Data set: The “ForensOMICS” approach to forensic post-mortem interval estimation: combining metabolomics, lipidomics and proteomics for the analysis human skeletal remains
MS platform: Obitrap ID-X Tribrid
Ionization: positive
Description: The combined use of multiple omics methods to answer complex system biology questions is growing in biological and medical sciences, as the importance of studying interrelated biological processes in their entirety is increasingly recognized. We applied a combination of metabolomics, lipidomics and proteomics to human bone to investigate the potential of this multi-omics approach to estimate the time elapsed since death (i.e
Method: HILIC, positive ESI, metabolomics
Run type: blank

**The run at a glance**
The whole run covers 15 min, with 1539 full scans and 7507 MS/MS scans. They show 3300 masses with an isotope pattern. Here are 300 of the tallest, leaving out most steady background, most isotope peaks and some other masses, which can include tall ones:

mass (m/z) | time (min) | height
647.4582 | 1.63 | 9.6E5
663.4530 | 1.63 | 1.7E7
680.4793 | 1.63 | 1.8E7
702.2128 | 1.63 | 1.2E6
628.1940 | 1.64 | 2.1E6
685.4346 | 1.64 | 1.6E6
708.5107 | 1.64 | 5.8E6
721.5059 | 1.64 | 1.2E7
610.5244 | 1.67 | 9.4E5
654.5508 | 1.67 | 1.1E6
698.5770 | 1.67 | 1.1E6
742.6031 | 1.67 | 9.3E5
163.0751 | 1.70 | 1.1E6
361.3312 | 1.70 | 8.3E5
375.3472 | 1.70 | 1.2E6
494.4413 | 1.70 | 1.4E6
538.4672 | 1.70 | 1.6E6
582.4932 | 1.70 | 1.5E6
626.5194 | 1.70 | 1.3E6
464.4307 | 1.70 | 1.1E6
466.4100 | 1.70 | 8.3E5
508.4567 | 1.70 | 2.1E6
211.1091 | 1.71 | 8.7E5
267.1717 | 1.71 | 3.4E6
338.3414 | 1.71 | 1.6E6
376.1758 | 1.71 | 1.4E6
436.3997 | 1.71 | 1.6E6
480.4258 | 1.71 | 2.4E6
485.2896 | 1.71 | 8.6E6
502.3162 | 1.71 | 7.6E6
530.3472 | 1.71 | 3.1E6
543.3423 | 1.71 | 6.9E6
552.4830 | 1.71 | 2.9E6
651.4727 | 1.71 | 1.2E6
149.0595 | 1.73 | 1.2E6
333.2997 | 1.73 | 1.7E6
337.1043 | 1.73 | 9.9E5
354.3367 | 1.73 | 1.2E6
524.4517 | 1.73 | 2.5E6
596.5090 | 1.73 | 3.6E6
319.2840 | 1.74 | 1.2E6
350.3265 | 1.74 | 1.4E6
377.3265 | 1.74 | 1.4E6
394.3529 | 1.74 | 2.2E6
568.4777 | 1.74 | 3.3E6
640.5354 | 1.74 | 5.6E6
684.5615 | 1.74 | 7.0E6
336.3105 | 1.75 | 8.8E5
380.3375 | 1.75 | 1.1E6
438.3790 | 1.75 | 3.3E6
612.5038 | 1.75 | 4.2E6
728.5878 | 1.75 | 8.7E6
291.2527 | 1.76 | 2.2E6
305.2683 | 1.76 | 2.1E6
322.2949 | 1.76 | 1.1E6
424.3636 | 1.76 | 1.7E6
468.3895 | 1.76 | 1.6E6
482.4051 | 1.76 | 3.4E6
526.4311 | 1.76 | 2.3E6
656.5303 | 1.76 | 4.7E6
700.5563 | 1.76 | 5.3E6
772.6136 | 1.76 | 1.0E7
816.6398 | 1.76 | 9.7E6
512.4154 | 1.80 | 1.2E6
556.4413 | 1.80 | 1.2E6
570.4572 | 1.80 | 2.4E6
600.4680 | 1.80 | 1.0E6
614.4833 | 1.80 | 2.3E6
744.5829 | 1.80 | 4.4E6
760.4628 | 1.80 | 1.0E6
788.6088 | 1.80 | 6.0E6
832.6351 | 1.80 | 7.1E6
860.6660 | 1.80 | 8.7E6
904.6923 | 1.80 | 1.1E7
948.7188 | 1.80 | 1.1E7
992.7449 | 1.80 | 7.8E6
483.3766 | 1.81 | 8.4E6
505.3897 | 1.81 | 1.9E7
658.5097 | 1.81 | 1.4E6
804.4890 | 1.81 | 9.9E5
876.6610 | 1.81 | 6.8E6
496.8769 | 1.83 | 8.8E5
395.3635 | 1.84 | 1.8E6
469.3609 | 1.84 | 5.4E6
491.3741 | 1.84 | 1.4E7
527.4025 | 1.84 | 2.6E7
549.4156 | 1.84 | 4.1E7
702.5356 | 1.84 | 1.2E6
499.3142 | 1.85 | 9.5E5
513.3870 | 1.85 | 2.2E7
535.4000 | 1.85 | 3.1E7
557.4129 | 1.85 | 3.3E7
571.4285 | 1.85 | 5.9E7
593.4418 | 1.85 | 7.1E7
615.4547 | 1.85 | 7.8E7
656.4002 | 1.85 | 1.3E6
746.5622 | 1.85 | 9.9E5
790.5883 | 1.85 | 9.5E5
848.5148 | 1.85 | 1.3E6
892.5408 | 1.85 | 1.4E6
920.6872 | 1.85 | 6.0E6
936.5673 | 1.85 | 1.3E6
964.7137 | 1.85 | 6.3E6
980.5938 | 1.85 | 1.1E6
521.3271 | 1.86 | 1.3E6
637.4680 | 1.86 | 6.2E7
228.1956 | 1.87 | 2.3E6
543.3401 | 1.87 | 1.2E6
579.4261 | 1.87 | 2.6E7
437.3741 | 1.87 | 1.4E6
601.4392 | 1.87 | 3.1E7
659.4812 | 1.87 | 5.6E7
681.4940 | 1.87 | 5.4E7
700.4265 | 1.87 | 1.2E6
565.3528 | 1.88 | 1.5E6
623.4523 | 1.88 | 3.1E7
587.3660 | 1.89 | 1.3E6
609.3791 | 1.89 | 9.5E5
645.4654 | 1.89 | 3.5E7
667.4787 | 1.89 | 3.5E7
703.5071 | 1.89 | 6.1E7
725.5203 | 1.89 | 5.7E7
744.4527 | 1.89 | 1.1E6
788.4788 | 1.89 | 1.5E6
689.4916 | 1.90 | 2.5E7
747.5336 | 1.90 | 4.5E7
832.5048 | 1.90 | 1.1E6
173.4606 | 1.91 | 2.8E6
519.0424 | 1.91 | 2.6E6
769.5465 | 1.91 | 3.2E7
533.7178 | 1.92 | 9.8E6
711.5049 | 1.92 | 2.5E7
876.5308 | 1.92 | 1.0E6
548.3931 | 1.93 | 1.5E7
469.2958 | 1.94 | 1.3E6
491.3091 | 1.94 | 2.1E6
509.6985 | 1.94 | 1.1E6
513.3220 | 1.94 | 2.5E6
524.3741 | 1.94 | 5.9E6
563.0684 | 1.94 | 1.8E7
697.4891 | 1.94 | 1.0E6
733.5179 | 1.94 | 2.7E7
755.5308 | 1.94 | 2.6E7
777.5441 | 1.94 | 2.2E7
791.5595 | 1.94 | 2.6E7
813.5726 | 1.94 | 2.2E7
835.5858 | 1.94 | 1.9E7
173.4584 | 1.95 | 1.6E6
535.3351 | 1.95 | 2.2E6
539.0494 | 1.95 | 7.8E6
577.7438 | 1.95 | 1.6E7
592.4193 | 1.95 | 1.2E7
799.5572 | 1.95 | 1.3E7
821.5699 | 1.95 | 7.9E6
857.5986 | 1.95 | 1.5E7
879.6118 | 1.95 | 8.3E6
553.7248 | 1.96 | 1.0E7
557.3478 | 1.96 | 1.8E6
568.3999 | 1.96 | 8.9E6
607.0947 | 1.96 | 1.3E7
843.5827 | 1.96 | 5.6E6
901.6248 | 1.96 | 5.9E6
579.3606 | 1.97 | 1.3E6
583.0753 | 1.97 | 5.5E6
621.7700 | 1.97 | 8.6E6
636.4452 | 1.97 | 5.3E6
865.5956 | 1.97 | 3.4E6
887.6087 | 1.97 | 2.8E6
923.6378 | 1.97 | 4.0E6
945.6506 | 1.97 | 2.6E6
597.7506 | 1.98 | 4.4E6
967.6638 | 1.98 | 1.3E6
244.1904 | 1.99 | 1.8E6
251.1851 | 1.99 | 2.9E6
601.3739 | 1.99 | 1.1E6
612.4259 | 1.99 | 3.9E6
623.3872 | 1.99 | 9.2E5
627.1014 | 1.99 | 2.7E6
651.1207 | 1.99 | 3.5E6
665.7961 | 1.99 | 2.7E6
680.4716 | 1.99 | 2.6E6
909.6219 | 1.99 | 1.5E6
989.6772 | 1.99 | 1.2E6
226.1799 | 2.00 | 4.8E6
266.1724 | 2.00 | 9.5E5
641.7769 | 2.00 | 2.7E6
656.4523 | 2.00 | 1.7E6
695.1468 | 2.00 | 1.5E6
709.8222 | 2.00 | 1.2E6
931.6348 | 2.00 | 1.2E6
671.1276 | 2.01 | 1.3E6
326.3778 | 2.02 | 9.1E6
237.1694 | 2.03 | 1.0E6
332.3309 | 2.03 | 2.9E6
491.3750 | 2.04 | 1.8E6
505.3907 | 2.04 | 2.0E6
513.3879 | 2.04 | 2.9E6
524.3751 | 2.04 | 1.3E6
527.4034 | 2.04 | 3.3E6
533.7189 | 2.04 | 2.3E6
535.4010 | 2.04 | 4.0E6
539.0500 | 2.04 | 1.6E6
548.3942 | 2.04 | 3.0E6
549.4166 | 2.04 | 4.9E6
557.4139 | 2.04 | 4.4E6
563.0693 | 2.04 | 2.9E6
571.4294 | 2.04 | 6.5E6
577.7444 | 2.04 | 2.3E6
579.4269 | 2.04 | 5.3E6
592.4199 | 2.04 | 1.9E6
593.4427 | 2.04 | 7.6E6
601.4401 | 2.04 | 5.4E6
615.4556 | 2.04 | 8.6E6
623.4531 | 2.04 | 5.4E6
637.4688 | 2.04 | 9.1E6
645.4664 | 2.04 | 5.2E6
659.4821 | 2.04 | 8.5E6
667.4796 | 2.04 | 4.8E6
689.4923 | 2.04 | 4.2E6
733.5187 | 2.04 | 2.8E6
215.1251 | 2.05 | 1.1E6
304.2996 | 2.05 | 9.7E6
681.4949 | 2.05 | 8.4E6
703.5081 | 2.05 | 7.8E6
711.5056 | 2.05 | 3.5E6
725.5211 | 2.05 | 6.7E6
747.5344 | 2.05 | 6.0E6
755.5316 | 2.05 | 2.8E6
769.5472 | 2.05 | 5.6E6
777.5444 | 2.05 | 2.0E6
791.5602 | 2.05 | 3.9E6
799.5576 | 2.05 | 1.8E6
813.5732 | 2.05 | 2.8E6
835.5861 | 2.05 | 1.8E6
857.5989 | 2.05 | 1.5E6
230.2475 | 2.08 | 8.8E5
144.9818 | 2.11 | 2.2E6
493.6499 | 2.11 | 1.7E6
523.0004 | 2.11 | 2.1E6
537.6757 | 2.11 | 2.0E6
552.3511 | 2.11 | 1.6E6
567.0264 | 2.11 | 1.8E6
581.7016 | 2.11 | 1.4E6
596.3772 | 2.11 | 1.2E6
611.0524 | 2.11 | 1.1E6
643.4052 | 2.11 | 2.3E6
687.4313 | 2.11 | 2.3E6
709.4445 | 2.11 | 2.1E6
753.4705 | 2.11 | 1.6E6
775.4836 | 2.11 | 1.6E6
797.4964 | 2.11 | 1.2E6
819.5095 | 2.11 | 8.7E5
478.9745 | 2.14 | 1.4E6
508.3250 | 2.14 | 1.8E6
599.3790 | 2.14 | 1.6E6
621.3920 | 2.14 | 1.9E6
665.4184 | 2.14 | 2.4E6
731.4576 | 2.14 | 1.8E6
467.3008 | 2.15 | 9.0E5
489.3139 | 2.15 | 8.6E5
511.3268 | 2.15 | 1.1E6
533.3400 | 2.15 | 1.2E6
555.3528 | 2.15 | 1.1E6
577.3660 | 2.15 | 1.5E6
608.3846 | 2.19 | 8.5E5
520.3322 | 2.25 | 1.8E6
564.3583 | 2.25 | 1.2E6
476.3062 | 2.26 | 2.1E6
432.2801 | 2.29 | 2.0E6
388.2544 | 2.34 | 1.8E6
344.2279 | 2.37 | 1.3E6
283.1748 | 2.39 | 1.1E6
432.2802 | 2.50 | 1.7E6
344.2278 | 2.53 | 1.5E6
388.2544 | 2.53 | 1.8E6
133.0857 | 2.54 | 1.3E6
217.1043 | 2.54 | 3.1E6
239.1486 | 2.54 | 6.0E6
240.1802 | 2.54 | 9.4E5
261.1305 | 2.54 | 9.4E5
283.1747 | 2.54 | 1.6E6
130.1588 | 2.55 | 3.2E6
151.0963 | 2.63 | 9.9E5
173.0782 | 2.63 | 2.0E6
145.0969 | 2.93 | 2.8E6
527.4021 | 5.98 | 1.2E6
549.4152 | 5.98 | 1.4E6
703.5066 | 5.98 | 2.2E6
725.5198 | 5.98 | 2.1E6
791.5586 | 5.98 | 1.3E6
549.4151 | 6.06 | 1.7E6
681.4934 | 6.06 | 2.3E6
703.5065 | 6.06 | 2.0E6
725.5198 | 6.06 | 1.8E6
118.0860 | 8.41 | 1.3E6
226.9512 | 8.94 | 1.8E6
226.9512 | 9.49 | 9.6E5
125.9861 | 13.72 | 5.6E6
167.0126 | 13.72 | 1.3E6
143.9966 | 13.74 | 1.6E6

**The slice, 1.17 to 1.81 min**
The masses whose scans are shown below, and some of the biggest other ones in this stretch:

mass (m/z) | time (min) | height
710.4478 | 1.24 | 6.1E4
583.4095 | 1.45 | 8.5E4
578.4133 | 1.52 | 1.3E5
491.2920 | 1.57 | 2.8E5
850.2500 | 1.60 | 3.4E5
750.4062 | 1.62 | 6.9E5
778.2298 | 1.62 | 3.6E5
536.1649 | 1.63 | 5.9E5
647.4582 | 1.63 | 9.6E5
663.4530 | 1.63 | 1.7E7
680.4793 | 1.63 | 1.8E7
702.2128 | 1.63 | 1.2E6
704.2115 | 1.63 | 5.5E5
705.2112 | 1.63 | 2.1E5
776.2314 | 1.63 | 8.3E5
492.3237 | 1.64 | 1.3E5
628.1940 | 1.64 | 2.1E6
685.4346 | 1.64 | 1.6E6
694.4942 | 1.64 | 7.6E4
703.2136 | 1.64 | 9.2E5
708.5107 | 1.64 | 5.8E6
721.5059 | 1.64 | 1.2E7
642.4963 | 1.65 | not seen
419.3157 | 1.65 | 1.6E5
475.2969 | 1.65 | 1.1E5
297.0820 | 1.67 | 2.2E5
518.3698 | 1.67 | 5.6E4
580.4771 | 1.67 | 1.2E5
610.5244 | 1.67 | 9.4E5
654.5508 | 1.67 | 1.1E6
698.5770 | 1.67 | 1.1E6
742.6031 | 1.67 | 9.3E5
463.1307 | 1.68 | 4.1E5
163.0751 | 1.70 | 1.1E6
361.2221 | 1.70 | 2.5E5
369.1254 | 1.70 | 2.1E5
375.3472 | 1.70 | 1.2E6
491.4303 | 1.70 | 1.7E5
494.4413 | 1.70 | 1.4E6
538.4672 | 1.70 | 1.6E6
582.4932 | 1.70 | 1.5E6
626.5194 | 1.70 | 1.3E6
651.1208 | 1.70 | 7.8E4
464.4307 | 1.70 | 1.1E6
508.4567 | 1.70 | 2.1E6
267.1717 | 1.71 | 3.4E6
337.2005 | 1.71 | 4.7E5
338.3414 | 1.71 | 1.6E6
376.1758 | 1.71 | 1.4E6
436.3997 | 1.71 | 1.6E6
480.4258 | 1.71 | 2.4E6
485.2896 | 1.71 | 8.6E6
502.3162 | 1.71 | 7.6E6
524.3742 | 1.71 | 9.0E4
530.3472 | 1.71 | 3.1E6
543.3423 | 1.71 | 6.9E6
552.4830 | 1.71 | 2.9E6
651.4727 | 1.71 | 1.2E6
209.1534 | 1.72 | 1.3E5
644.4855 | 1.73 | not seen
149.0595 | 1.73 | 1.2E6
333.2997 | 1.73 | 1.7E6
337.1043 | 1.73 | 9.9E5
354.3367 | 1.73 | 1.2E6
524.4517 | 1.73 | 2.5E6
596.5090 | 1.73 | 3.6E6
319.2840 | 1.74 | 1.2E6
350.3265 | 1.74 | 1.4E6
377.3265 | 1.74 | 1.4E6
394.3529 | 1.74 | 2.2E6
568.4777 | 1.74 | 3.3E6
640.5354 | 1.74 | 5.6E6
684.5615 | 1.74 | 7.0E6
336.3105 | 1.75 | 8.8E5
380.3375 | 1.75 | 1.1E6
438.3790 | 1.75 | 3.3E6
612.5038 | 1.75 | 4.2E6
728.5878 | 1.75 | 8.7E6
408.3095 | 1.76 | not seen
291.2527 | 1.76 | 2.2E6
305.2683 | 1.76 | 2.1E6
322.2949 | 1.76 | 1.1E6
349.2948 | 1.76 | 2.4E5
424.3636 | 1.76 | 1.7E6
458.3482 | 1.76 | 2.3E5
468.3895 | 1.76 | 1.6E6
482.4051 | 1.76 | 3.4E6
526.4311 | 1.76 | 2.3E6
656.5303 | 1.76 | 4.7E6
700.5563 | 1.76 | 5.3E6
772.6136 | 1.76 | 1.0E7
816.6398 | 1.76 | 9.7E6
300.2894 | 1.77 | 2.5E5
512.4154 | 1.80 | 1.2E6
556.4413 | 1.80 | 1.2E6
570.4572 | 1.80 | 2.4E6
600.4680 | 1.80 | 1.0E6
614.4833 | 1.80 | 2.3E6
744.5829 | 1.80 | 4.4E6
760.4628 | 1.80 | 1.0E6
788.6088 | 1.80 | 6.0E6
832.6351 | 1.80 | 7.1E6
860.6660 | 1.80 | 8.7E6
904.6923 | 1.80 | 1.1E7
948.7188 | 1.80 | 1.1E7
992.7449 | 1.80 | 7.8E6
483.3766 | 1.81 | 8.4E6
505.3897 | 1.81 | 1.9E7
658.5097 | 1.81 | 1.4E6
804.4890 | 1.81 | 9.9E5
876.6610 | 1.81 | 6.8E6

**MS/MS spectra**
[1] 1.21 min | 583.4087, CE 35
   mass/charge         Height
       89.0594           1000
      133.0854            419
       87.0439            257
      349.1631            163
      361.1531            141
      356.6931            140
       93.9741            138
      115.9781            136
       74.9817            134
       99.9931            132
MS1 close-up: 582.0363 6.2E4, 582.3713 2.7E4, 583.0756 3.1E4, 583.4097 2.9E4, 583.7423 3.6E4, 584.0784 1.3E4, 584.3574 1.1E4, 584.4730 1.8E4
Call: No confident match or formula. The spectrum may be mixed.

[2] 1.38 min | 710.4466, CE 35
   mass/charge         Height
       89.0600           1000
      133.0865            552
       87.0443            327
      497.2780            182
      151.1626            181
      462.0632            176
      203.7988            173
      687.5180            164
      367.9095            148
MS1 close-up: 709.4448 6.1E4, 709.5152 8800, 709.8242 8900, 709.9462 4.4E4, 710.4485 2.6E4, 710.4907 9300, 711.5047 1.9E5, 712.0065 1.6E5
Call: Unassigned. The spectrum may be mixed.

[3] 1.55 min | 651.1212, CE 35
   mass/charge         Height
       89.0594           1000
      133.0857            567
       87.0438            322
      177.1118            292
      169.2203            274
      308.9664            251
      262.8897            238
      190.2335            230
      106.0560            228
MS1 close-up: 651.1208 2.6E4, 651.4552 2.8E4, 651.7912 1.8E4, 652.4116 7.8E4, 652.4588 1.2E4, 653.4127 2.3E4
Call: Unassigned. The spectrum may be mixed.

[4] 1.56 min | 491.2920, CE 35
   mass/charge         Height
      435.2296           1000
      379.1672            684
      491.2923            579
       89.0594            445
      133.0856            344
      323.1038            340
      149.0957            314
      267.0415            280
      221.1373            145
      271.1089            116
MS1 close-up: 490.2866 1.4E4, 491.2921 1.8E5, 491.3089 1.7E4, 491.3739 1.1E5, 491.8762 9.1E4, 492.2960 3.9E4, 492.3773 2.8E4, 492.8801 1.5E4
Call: Likely formula C28H43O5P ([M+H]+, ion C28H44O5P+). A better scan would help confirm this. The spectrum may be mixed.
Peak assignments:
  149.0957 C10H13O+
  271.1089 C13H20O4P+
  323.1038 C16H20O5P+
  379.1672 C20H28O5P+
  435.2296 C24H36O5P+
  491.2923 C28H44O5P+ precursor

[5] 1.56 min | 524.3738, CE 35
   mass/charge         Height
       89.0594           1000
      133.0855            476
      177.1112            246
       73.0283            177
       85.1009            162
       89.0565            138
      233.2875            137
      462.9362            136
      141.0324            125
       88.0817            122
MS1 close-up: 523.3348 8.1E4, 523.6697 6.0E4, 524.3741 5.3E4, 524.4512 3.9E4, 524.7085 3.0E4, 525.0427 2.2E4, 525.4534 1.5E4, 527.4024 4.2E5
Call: Unknown. The spectrum may be mixed.

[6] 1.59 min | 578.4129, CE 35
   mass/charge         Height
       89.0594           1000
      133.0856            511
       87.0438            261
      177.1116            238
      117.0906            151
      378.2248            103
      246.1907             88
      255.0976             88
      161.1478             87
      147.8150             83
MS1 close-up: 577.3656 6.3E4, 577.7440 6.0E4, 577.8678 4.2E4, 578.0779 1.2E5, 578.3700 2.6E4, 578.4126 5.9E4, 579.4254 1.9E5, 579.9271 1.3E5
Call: No annotation. The spectrum may be mixed.

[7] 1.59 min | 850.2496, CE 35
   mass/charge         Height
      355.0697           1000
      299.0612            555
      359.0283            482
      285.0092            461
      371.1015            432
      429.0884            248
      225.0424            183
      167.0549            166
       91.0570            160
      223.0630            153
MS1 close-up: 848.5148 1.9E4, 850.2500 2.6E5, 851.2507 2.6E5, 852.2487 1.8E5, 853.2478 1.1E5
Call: Likely siloxane background ion.

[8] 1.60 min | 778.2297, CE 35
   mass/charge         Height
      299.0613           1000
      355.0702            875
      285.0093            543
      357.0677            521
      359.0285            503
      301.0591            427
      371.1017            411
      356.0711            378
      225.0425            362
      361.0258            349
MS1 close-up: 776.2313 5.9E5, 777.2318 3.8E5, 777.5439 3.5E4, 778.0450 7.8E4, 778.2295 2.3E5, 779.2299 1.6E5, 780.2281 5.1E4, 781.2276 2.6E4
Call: Likely siloxane background ion.

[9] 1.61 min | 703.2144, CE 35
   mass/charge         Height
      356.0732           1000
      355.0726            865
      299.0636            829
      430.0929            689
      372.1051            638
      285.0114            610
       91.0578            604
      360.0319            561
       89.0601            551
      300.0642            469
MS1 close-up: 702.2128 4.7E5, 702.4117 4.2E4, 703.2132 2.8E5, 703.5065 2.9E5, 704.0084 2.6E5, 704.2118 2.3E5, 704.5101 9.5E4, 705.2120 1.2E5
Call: No annotation. The spectrum may be mixed.

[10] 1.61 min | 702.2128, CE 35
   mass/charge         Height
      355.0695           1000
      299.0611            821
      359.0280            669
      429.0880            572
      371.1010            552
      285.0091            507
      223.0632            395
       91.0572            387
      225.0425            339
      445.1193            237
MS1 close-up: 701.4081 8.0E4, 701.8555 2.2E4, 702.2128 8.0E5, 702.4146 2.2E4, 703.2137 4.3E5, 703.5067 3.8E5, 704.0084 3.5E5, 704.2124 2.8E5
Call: Likely siloxane background ion.

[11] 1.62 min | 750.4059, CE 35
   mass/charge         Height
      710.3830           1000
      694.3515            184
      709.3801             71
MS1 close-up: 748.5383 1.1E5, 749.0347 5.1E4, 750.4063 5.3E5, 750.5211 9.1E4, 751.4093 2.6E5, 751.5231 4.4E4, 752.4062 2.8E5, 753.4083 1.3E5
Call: Candidate ion formulas, none certain: C39H60NO13+, score 0.13.

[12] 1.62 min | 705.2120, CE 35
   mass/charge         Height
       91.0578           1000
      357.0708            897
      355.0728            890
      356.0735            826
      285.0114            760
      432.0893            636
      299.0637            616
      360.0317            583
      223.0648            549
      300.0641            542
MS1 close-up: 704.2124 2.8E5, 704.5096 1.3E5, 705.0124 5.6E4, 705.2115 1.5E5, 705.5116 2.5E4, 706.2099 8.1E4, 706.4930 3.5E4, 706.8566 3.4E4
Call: Unassigned.

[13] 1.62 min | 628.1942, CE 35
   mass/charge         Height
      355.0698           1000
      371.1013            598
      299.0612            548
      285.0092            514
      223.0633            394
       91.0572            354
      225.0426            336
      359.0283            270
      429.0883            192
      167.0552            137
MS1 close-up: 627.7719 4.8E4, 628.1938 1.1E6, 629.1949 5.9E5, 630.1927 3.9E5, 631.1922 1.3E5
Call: Likely siloxane background ion.

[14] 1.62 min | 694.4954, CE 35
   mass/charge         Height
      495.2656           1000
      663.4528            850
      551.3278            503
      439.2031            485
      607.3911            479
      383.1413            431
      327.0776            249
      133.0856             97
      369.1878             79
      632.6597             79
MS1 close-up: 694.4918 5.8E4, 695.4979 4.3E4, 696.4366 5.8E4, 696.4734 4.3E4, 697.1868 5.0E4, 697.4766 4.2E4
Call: Candidate ion formulas, none certain: C36H73NO9P+, score 0.12. Mass differences fit CH5N to 663.4528.

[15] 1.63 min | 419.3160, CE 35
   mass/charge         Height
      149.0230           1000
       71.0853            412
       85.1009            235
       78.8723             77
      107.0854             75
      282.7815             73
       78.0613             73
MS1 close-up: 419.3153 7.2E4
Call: Likely formula C26H42O4 ([M+H]+, ion C26H43O4+). Class: Benzene and substituted derivatives.
Peak assignments:
  71.0853 C5H11+
  85.1009 C6H13+
  107.0854 C8H11+
  149.0230 C8H5O3+

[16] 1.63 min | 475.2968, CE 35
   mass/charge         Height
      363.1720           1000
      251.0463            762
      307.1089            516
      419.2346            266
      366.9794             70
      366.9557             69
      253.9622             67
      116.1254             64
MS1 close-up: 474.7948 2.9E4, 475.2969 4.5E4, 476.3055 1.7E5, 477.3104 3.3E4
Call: Tentatively bis(2,4-ditert-butylphenyl) hydrogen phosphate, CC(C)(C)c1ccc(OP(=O)(O)Oc2ccc(C(C)(C)C)cc2C(C)(C)C)c(C(C)(C)C)c1 (C28H43O4P, [M+H]+). Class: Organic phosphoric acids and derivatives.
Possible structures for C28H43O4P [M+H]+ (probability):
  bis(2,4-ditert-butylphenyl) hydrogen phosphate, CC(C)(C)c1ccc(OP(=O)(O)Oc2ccc(C(C)(C)C)cc2C(C)(C)C)c(C(C)(C)C)c1: 59%
  other: 41%
Peak assignments:
  307.1089 C16H20O4P+
  363.1720 C20H28O4P+
  419.2346 C24H36O4P+

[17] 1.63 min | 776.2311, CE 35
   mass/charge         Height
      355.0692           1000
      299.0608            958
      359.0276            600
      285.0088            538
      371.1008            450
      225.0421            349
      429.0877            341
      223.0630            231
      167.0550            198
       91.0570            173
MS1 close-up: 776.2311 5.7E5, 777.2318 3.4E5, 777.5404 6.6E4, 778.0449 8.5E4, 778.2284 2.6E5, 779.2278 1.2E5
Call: Likely siloxane background ion.

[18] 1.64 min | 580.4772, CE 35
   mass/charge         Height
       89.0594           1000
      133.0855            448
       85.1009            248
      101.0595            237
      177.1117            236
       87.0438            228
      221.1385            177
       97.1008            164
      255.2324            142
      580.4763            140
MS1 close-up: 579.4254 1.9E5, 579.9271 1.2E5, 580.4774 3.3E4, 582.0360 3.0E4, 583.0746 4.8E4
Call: Best ion formula, uncertain: C31H66NO8+. The spectrum may be mixed.
Possible structures for C31H62O8 [M+NH4]+ (probability):
  CCCCCCCCCCCCCCCCOCCOCCOCCOCCOCCOCCOCC1CO1 (in silico): 8%
  CCCCCCCCCCCCCCCCOCCOCCOCC1COCCOCCOCCOCCO1 (in silico): 7%
  other: 85%
Peak assignments:
  85.1009 C6H13+
  87.0438 C4H7O2+
  97.1008 C7H13+
  101.0595 C5H9O2+
  255.2324 C16H31O2+
  580.4763 C31H66NO8+ precursor

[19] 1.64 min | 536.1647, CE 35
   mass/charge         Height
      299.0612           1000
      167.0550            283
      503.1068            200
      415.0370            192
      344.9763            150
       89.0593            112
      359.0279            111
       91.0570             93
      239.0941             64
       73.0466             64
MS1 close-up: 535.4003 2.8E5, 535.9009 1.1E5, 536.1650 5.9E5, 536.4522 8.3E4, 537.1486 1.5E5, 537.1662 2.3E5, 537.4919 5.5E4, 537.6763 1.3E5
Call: Likely siloxane background ion.

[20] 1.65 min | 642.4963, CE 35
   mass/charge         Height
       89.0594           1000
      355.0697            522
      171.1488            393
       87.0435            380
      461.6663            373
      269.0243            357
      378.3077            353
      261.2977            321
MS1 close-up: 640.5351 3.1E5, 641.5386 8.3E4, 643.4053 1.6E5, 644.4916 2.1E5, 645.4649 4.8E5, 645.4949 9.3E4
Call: Best ion formula, uncertain: C36H68NO8+. A better scan would help confirm this.

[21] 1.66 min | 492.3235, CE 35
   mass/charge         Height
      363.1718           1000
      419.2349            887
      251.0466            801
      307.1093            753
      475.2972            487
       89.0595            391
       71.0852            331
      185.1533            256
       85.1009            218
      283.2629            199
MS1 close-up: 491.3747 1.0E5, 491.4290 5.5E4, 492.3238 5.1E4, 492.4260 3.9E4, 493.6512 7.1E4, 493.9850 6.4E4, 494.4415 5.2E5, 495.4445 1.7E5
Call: Elutes with scan 16, and together they fit one molecule, C28H43O4P, as [M+H]+ there and [M+NH4]+ here. Tentatively bis(2,4-ditert-butylphenyl) hydrogen phosphate, CC(C)(C)c1ccc(OP(=O)(O)Oc2ccc(C(C)(C)C)cc2C(C)(C)C)c(C(C)(C)C)c1 (C28H43O4P, [M+NH4]+). Class: Organic phosphoric acids and derivatives.
Possible structures for C28H43O4P [M+NH4]+ (probability):
  bis(2,4-ditert-butylphenyl) hydrogen phosphate, CC(C)(C)c1ccc(OP(=O)(O)Oc2ccc(C(C)(C)C)cc2C(C)(C)C)c(C(C)(C)C)c1: 68%
  other: 32%
Peak assignments:
  71.0852 C5H11+
  85.1009 C6H13+
  307.1093 C16H20O4P+
  363.1718 C20H28O4P+
  419.2349 C24H36O4P+
  475.2972 C28H44O4P+

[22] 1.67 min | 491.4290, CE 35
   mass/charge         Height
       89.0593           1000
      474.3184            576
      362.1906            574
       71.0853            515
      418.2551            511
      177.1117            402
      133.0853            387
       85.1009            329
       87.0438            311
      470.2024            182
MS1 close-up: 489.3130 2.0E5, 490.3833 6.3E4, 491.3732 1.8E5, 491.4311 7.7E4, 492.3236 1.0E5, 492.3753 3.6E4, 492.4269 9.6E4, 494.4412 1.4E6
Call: [M+H]+ of C28H58O6; a weak lead is 2-[2-[2-[2-(2-octadecoxyethoxy)ethoxy]ethoxy]ethoxy]ethanol, CCCCCCCCCCCCCCCCCCOCCOCCOCCOCCOCCO or something close to it. The spectrum may be mixed.
Peak assignments:
  71.0853 C5H11+
  85.1009 C6H13+
  87.0438 C4H7O2+

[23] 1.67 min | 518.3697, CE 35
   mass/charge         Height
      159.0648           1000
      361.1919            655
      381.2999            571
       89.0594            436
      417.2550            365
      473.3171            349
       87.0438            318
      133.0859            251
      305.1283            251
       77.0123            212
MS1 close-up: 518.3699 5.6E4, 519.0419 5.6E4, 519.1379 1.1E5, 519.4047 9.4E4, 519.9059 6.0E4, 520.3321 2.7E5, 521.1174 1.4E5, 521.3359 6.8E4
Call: [M+NH4]+ of C27H48O8; a weak lead is 2,3-diacetyloxypropyl 12-acetyloxyoctadecanoate, CCCCCCC(CCCCCCCCCCC(=O)OCC(COC(C)=O)OC(C)=O)OC(C)=O or something close to it. A better scan would help confirm this.
Possible structures for C27H48O8 [M+NH4]+ (probability):
  2,3-diacetyloxypropyl 12-acetyloxyoctadecanoate, CCCCCCC(CCCCCCCCCCC(=O)OCC(COC(C)=O)OC(C)=O)OC(C)=O: 21%
  2,3-diacetyloxypropyl 9-acetyloxyoctadecanoate, CCCCCCCCCC(CCCCCCCC(=O)OCC(COC(C)=O)OC(C)=O)OC(C)=O: 7%
  2,3-diacetyloxypropyl 10-acetyloxyoctadecanoate, CCCCCCCCC(CCCCCCCCC(=O)OCC(COC(C)=O)OC(C)=O)OC(C)=O: 7%
  1,3-diacetyloxypropan-2-yl 10-acetyloxyoctadecanoate, CCCCCCCCC(CCCCCCCCC(=O)OC(COC(C)=O)COC(C)=O)OC(C)=O: 6%
  1,3-diacetyloxypropan-2-yl 9-acetyloxyoctadecanoate, CCCCCCCCCC(CCCCCCCC(=O)OC(COC(C)=O)COC(C)=O)OC(C)=O: 5%
  other: 54%
Peak assignments:
  87.0438 C4H7O2+
  159.0648 C7H11O4+
  381.2999 C23H41O4+

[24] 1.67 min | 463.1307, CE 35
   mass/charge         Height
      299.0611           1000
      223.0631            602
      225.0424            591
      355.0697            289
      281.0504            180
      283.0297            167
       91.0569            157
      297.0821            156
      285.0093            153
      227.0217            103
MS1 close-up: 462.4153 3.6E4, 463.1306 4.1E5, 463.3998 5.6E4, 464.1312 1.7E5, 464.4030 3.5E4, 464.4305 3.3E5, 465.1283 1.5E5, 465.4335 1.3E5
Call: C23H25F3N2O5S, [M+H-2H2O]+, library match (level 2). SMILES CC1CN(c2ccc(OC(F)(F)F)cc2)CC(C)N1S(=O)(=O)c1cccc2c1CC(C(=O)O)C2.
Peak assignments:
  91.0569 C4H11S+

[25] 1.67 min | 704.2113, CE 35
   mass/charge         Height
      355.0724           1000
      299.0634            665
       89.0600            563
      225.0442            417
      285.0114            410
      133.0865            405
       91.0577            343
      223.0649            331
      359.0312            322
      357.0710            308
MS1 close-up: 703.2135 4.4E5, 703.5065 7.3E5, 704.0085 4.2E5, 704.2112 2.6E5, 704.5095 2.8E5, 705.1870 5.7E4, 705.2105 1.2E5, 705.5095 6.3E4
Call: Not annotated. The spectrum may be mixed.

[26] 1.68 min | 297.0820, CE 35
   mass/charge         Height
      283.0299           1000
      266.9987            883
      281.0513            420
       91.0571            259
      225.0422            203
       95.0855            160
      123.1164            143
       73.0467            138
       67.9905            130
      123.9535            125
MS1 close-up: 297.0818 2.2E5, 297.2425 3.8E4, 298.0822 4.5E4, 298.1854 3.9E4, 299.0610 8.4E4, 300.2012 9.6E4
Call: Appears at about the same time as scan 24, whose fragments include this mass, so it may be a piece formed before the scan. Going by this scan only: Reads as iron adduct ion (FeC10H25O4S+).

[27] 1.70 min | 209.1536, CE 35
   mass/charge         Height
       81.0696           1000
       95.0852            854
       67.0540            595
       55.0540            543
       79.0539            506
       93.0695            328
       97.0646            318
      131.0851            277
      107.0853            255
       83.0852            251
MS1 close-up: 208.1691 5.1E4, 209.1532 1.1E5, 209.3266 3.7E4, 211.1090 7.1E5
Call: The ion is C13H21O2+.
Peak assignments:
  55.0540 C4H7+
  67.0540 C5H7+
  79.0539 C6H7+
  81.0696 C6H9+
  83.0852 C6H11+
  93.0695 C7H9+
  95.0852 C7H11+
  97.0646 C6H9O+
  107.0853 C8H11+
  131.0851 C10H11+

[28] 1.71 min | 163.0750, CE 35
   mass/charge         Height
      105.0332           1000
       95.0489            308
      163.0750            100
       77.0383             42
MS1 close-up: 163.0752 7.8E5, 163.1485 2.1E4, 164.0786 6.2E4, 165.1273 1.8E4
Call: The ion is C10H11O2+.
Peak assignments:
  77.0383 C6H5+
  95.0489 C6H7O+
  105.0332 C7H5O+
  163.0750 C10H11O2+ precursor

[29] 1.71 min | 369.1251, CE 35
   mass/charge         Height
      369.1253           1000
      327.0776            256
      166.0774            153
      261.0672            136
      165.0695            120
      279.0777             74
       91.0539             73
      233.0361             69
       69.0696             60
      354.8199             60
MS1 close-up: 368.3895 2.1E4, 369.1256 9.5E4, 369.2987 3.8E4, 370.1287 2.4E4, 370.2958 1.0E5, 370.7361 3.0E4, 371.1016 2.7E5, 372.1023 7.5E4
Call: Likely formula C21H21O4P ([M+H]+, ion C21H22O4P+). Class: Organic phosphoric acids and derivatives.
Peak assignments:
  69.0696 C5H9+
  91.0539 C7H7+
  165.0695 C13H9+
  327.0776 C18H16O4P+
  369.1253 C21H22O4P+ precursor

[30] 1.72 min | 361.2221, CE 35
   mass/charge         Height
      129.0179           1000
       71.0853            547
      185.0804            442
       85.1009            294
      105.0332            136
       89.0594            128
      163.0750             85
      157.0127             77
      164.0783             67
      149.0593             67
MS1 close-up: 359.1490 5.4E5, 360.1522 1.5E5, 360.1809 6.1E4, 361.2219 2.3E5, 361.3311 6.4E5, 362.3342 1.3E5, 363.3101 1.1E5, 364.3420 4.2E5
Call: [M+H]+ of C18H32O7: Tributyl citrate, CCCCOC(=O)CC(O)(CC(=O)OCCCC)C(=O)OCCCC, or an isomer much like it. Class: Carboxylic acids and derivatives.
Possible structures for C18H32O7 [M+H]+ (probability):
  Tributyl citrate, CCCCOC(=O)CC(O)(CC(=O)OCCCC)C(=O)OCCCC: 37%
  dibutyl 2-(1-butylperoxyethenyl)-2-hydroxybutanedioate, C=C(OOCCCC)C(O)(CC(=O)OCCCC)C(=O)OCCCC: 10%
  tris(2-methylpropyl) 2-hydroxypropane-1,2,3-tricarboxylate, CC(C)COC(=O)CC(O)(CC(=O)OCC(C)C)C(=O)OCC(C)C: 7%
  other: 46%
Peak assignments:
  71.0853 C5H11+
  85.1009 C6H13+
  89.0594 C4H9O2+
  105.0332 C7H5O+
  129.0179 C5H5O4+
  149.0593 C9H9O2+
  157.0127 C6H5O5+
  163.0750 C10H11O2+
  185.0804 C9H13O4+

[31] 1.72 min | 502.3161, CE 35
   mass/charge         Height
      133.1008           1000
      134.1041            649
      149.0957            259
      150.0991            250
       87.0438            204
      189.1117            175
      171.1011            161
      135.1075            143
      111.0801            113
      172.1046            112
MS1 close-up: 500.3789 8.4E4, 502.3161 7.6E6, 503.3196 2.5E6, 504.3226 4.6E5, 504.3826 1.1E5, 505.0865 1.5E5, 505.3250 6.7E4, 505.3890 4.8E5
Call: [M+NH4]+ of C29H40O6, probably CCCc1ccc(C2OC(C(O)CO)C3OC(c4ccc(CCC)cc4)OC(CCC)C3O2)cc1.
Possible structures for C29H40O6 [M+NH4]+ (probability):
  CCCc1ccc(C2OC(C(O)CO)C3OC(c4ccc(CCC)cc4)OC(CCC)C3O2)cc1: 75%
  other: 25%
Peak assignments:
  87.0438 C4H7O2+
  111.0801 C7H11O+
  133.1008 C10H13+
  149.0957 C10H13O+
  171.1011 C9H15O3+
  189.1117 C9H17O4+

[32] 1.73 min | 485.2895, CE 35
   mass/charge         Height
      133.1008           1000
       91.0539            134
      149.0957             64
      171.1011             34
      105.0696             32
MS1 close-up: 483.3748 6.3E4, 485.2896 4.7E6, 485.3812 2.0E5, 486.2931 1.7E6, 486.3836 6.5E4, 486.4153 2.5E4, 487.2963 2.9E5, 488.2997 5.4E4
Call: Comes out with scan 31, and together they fit one molecule, C29H40O6, as [M+NH4]+ there and [M+H]+ here. [M+H]+ of C29H40O6; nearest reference c1cc(C2OC(C(O)CO)C3OC(c4ccc(CCC)cc4)OC(CCC)C3O2)ccc1CCC, or a close isomer. Class: Benzenoids > Benzene and substituted derivatives.
Peak assignments:
  91.0539 C7H7+
  105.0696 C8H9+
  133.1008 C10H13+
  149.0957 C10H13O+

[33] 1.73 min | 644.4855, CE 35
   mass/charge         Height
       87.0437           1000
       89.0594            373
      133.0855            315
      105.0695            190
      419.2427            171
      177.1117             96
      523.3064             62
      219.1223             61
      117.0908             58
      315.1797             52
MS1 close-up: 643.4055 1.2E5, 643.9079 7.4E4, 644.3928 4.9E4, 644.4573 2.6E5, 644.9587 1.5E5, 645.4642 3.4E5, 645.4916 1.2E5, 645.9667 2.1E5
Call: No annotation.

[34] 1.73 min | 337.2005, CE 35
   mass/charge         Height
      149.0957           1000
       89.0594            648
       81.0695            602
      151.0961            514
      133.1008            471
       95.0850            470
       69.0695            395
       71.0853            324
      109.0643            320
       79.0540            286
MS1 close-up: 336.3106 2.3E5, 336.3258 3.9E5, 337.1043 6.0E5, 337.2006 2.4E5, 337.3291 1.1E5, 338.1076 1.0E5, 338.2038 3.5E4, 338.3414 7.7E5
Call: Likely formula C19H28O5 ([M+H]+, ion C19H29O5+).
Possible structures for C19H28O5 [M+H]+ (probability):
  COC(=O)CC1CCC2(CC1)OOC1(O2)C2CC3CC(C2)CC1C3: 12%
  other: 88%
Peak assignments:
  69.0695 C5H9+
  71.0853 C5H11+
  79.0540 C6H7+
  81.0695 C6H9+
  95.0850 C7H11+
  109.0643 C7H9O+
  133.1008 C10H13+
  149.0957 C10H13O+
  151.0961 C6H15O4+

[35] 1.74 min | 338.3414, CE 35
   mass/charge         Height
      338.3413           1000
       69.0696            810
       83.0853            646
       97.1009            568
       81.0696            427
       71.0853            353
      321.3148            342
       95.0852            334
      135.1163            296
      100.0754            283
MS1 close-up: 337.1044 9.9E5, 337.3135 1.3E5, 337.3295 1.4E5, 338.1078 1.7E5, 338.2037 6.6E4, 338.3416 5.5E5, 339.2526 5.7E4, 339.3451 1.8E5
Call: Best ion formula, uncertain: C22H44NO+.
Peak assignments:
  69.0696 C5H9+
  71.0853 C5H11+
  81.0696 C6H9+
  83.0853 C6H11+
  95.0852 C7H11+
  97.1009 C7H13+
  100.0754 C5H10NO+
  135.1163 C10H15+
  321.3148 C22H41O+
  338.3413 C22H44NO+ precursor

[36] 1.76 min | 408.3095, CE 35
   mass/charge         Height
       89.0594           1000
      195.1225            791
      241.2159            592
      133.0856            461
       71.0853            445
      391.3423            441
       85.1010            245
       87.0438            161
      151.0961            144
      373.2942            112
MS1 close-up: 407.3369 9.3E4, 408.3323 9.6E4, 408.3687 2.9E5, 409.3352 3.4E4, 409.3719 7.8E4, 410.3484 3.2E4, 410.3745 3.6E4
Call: Formula only (level 4): C22H43NO4, [M+Na]+.
Peak assignments:
  71.0853 C5H11+
  85.1010 C6H13+
  87.0438 C4H7O2+
  151.0961 C6H15O4+
  241.2159 C15H29O2+

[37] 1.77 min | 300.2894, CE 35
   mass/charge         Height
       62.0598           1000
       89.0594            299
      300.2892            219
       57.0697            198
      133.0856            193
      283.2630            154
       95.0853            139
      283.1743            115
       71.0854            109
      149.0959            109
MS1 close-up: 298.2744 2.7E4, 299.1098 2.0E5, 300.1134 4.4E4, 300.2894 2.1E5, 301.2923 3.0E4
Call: Level 3: NAE 16:0 | C18H37NO2 | [M+H]+.
Peak assignments:
  57.0697 C4H9+
  62.0598 C2H8NO+
  71.0854 C5H11+
  95.0853 C7H11+
  283.2630 C18H35O2+
  300.2892 C18H38NO2+ precursor

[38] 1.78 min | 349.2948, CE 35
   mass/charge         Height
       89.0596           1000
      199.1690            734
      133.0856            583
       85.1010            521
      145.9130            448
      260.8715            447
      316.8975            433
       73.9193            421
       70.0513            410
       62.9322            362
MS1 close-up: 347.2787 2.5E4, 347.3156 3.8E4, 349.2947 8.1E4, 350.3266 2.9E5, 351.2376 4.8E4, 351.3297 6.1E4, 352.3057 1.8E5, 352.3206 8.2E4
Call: Best ion formula, uncertain: C19H41O5+. Another ion of the same compound would help confirm this. Some main peaks are unassigned, so the spectrum may be mixed.

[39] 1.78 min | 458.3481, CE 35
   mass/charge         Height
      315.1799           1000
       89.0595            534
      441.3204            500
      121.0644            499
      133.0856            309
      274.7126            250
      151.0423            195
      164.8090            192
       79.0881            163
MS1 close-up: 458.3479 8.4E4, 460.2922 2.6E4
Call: Best ion formula, uncertain: C25H48NO6+.
Possible structures for C25H44O6 [M+NH4]+ (probability):
  CCCCCCCCCc1ccc(OCCOCCOCCOCCOCCO)cc1: 39%
  other: 61%
Peak assignments:
  121.0644 C8H9O+
  315.1799 C16H27O6+
  441.3204 C25H45O6+

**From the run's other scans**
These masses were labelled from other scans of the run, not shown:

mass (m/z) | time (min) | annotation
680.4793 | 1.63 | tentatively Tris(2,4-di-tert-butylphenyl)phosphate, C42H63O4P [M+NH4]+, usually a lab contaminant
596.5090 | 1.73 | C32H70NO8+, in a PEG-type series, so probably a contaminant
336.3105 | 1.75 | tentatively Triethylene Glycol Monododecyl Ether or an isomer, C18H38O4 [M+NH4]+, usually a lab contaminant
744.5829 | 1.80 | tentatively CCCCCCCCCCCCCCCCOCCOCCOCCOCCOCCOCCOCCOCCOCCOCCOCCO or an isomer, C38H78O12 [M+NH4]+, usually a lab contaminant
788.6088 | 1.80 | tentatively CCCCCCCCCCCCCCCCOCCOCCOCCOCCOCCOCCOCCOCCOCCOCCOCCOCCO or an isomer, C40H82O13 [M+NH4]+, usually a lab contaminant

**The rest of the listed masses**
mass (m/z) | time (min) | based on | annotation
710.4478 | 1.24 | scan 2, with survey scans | probably an isotope peak of 709.9464
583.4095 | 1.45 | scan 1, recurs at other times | not assigned (perhaps background, or a peak's tail)
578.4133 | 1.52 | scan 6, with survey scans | probably an isotope peak of 578.0779
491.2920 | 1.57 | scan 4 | probably C28H43O5P [M+H]+ (the spectrum may be mixed)
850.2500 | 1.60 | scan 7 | probably a siloxane background ion
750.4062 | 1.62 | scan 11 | not assigned
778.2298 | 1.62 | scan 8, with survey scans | probably an isotope peak of 776.2314
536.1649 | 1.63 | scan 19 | probably a siloxane background ion
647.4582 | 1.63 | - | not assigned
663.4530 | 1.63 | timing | probably [M+H]+ of the molecule that gives 680.4793 (tentatively Tris(2,4-di-tert-butylphenyl)phosphate), usually a lab contaminant
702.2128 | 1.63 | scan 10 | probably a siloxane background ion
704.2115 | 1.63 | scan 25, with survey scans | probably an isotope peak of 702.2128
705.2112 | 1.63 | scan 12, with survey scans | probably an isotope peak of 702.2128
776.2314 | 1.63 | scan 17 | probably a siloxane background ion
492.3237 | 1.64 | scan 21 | tentatively bis(2,4-ditert-butylphenyl) hydrogen phosphate, C28H43O4P [M+NH4]+, usually a lab contaminant
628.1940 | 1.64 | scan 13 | probably a siloxane background ion
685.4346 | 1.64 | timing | probably [M+Na]+ of the molecule that gives 680.4793 (tentatively Tris(2,4-di-tert-butylphenyl)phosphate), usually a lab contaminant
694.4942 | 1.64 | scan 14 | not assigned
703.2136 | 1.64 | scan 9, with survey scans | probably an isotope peak of 702.2128
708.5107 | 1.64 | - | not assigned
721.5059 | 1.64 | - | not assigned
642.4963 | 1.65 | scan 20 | tentatively C36H68NO8+ (not in the survey scan, so doubtful)
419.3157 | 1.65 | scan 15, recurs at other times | probably C26H42O4 [M+H]+ (perhaps background, or a peak's tail)
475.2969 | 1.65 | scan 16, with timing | probably [M+H]+ of the molecule that gives 492.3237 (C28H43O4P), usually a lab contaminant
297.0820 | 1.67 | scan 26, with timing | probably an in-source fragment of the molecule that gives 463.1307 (C23H25F3N2O5S)
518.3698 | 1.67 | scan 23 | tentatively 2,3-diacetyloxypropyl 12-acetyloxyoctadecanoate or an isomer, C27H48O8 [M+NH4]+
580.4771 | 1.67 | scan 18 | tentatively C31H66NO8+ (the spectrum may be mixed)
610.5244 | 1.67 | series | probably an ethoxylated polymer, one of a series 44.026 Da apart in neutral mass
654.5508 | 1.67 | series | probably an ethoxylated polymer, one of a series 44.026 Da apart in neutral mass
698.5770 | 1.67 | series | probably an ethoxylated polymer, one of a series 44.026 Da apart in neutral mass
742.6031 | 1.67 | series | probably an ethoxylated polymer, one of a series 44.026 Da apart in neutral mass
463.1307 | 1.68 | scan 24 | putatively CC1CN(c2ccc(OC(F)(F)F)cc2)CC(C)N1S(=O)(=O)c1cccc2c1CC(C(=O)O)C2, C23H25F3N2O5S [M+H-2H2O]+
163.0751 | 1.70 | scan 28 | C10H11O2+
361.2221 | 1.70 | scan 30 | Tributyl citrate or an isomer, C18H32O7 [M+H]+, usually a lab contaminant
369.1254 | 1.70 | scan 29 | probably C21H21O4P [M+H]+
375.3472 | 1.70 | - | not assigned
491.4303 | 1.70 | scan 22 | tentatively 2-[2-[2-[2-(2-octadecoxyethoxy)ethoxy]ethoxy]ethoxy]ethanol or an isomer, C28H58O6 [M+H]+ (the spectrum may be mixed), usually a lab contaminant
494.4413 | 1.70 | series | probably an ethoxylated polymer, one of a series 44.026 Da apart in neutral mass
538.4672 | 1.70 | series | probably an ethoxylated polymer, one of a series 44.026 Da apart in neutral mass
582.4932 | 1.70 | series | probably an ethoxylated polymer, one of a series 44.026 Da apart in neutral mass
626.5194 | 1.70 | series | probably an ethoxylated polymer, one of a series 44.026 Da apart in neutral mass
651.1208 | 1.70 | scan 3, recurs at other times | not assigned (perhaps background, or a peak's tail)
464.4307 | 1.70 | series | probably an ethoxylated polymer, one of a series 44.026 Da apart in neutral mass
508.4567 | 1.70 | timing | probably [M+NH4]+ of the molecule that gives 491.4303 (C28H58O6), usually a lab contaminant
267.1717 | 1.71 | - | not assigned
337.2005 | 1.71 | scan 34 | probably C19H28O5 [M+H]+
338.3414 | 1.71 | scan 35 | tentatively C22H44NO+
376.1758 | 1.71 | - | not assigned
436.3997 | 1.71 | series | probably an ethoxylated polymer, one of a series 44.026 Da apart in neutral mass
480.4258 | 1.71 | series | probably an ethoxylated polymer, one of a series 44.026 Da apart in neutral mass
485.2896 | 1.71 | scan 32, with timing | probably [M+H]+ of the molecule that gives 502.3162 (C29H40O6)
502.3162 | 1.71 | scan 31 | likely CCCc1ccc(C2OC(C(O)CO)C3OC(c4ccc(CCC)cc4)OC(CCC)C3O2)cc1, C29H40O6 [M+NH4]+
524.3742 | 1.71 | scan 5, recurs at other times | not assigned (perhaps background, or a peak's tail)
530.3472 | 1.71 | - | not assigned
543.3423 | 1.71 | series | probably an ethoxylated polymer, one of a series 44.026 Da apart in neutral mass
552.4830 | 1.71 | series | probably an ethoxylated polymer, one of a series 44.026 Da apart in neutral mass
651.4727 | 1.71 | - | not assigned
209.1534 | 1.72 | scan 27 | C13H21O2+
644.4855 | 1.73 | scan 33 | not assigned
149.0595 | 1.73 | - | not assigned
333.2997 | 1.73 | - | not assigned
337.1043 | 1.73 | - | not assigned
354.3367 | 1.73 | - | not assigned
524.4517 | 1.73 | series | probably an ethoxylated polymer, one of a series 44.026 Da apart in neutral mass
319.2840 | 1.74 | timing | probably [M+H]+ of the molecule that gives 336.3105 (tentatively Triethylene Glycol Monododecyl Ether or an isomer), usually a lab contaminant
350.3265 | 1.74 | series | probably an ethoxylated polymer, one of a series 44.026 Da apart in neutral mass
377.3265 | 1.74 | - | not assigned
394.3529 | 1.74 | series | probably an ethoxylated polymer, one of a series 44.026 Da apart in neutral mass
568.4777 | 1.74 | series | probably an ethoxylated polymer, one of a series 44.026 Da apart in neutral mass
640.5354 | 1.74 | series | probably an ethoxylated polymer, one of a series 44.026 Da apart in neutral mass
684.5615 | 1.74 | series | probably an ethoxylated polymer, one of a series 44.026 Da apart in neutral mass
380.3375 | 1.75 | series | probably an ethoxylated polymer, one of a series 44.026 Da apart in neutral mass
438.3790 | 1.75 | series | probably an ethoxylated polymer, one of a series 44.026 Da apart in neutral mass
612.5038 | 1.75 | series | probably an ethoxylated polymer, one of a series 44.026 Da apart in neutral mass
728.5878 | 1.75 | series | probably an ethoxylated polymer, one of a series 44.026 Da apart in neutral mass
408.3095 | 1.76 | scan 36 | probably C22H43NO4 [M+Na]+ (not in the survey scan, so doubtful)
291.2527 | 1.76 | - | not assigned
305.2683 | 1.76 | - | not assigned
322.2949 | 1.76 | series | probably an ethoxylated polymer, one of a series 44.026 Da apart in neutral mass
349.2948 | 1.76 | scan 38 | tentatively C19H41O5+ (the spectrum may be mixed)
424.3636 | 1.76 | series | probably an ethoxylated polymer, one of a series 44.026 Da apart in neutral mass
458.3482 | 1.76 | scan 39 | tentatively C25H48NO6+, in a PEG-type series, so probably a contaminant
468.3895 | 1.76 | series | probably an ethoxylated polymer, one of a series 44.026 Da apart in neutral mass
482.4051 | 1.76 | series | probably an ethoxylated polymer, one of a series 44.026 Da apart in neutral mass
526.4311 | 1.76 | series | probably an ethoxylated polymer, one of a series 44.026 Da apart in neutral mass
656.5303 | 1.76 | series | probably an ethoxylated polymer, one of a series 44.026 Da apart in neutral mass
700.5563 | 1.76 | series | probably an ethoxylated polymer, one of a series 44.026 Da apart in neutral mass
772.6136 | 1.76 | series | probably an ethoxylated polymer, one of a series 44.026 Da apart in neutral mass
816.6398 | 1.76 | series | probably an ethoxylated polymer, one of a series 44.026 Da apart in neutral mass
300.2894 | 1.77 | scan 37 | NAE 16:0, C18H37NO2 [M+H]+
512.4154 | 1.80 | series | probably an ethoxylated polymer, one of a series 44.026 Da apart in neutral mass
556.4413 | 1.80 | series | probably an ethoxylated polymer, one of a series 44.026 Da apart in neutral mass
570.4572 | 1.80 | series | probably an ethoxylated polymer, one of a series 44.026 Da apart in neutral mass
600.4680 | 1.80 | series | probably an ethoxylated polymer, one of a series 44.026 Da apart in neutral mass
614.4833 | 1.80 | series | probably an ethoxylated polymer, one of a series 44.026 Da apart in neutral mass
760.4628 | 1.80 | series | probably an ethoxylated polymer, one of a series 44.026 Da apart in neutral mass
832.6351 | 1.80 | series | probably an ethoxylated polymer, one of a series 44.026 Da apart in neutral mass
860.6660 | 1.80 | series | probably an ethoxylated polymer, one of a series 44.026 Da apart in neutral mass
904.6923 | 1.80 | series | probably an ethoxylated polymer, one of a series 44.026 Da apart in neutral mass
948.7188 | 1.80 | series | probably an ethoxylated polymer, one of a series 44.026 Da apart in neutral mass
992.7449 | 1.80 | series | probably an ethoxylated polymer, one of a series 44.026 Da apart in neutral mass
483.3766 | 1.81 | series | probably an ethoxylated polymer, one of a series 44.026 Da apart in neutral mass
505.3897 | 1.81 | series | probably an ethoxylated polymer, one of a series 44.026 Da apart in neutral mass
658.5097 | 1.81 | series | probably an ethoxylated polymer, one of a series 44.026 Da apart in neutral mass
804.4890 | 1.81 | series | probably an ethoxylated polymer, one of a series 44.026 Da apart in neutral mass
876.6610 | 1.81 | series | probably an ethoxylated polymer, one of a series 44.026 Da apart in neutral mass

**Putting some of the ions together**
- At 1.63 min, 3 masses probably come from one molecule, tentatively Tris(2,4-di-tert-butylphenyl)phosphate (C42H63O4P), usually a lab contaminant: 680.4793 [M+NH4]+, 663.4530 [M+H]+ and 685.4346 [M+Na]+.
- At 1.64 min, 2 masses probably come from one molecule, tentatively bis(2,4-ditert-butylphenyl) hydrogen phosphate (C28H43O4P), usually a lab contaminant: 492.3237 [M+NH4]+ and 475.2969 [M+H]+.
- At 1.68 min, 2 masses probably come from one molecule, putatively CC1CN(c2ccc(OC(F)(F)F)cc2)CC(C)N1S(=O)(=O)c1cccc2c1CC(C(=O)O)C2 (C23H25F3N2O5S): 463.1307 [M+H-2H2O]+ and 297.0820 fragment.
- At 1.70 min, 2 masses probably come from one molecule, tentatively 2-[2-[2-[2-(2-octadecoxyethoxy)ethoxy]ethoxy]ethoxy]ethanol or an isomer (C28H58O6), usually a lab contaminant: 491.4303 [M+H]+ and 508.4567 [M+NH4]+.
- At 1.71 min, 2 masses probably come from one molecule, likely CCCc1ccc(C2OC(C(O)CO)C3OC(c4ccc(CCC)cc4)OC(CCC)C3O2)cc1 (C29H40O6): 502.3162 [M+NH4]+ and 485.2896 [M+H]+.
- At 1.75 min, 2 masses probably come from one molecule, tentatively Triethylene Glycol Monododecyl Ether or an isomer (C18H38O4), usually a lab contaminant: 336.3105 [M+NH4]+ and 319.2840 [M+H]+.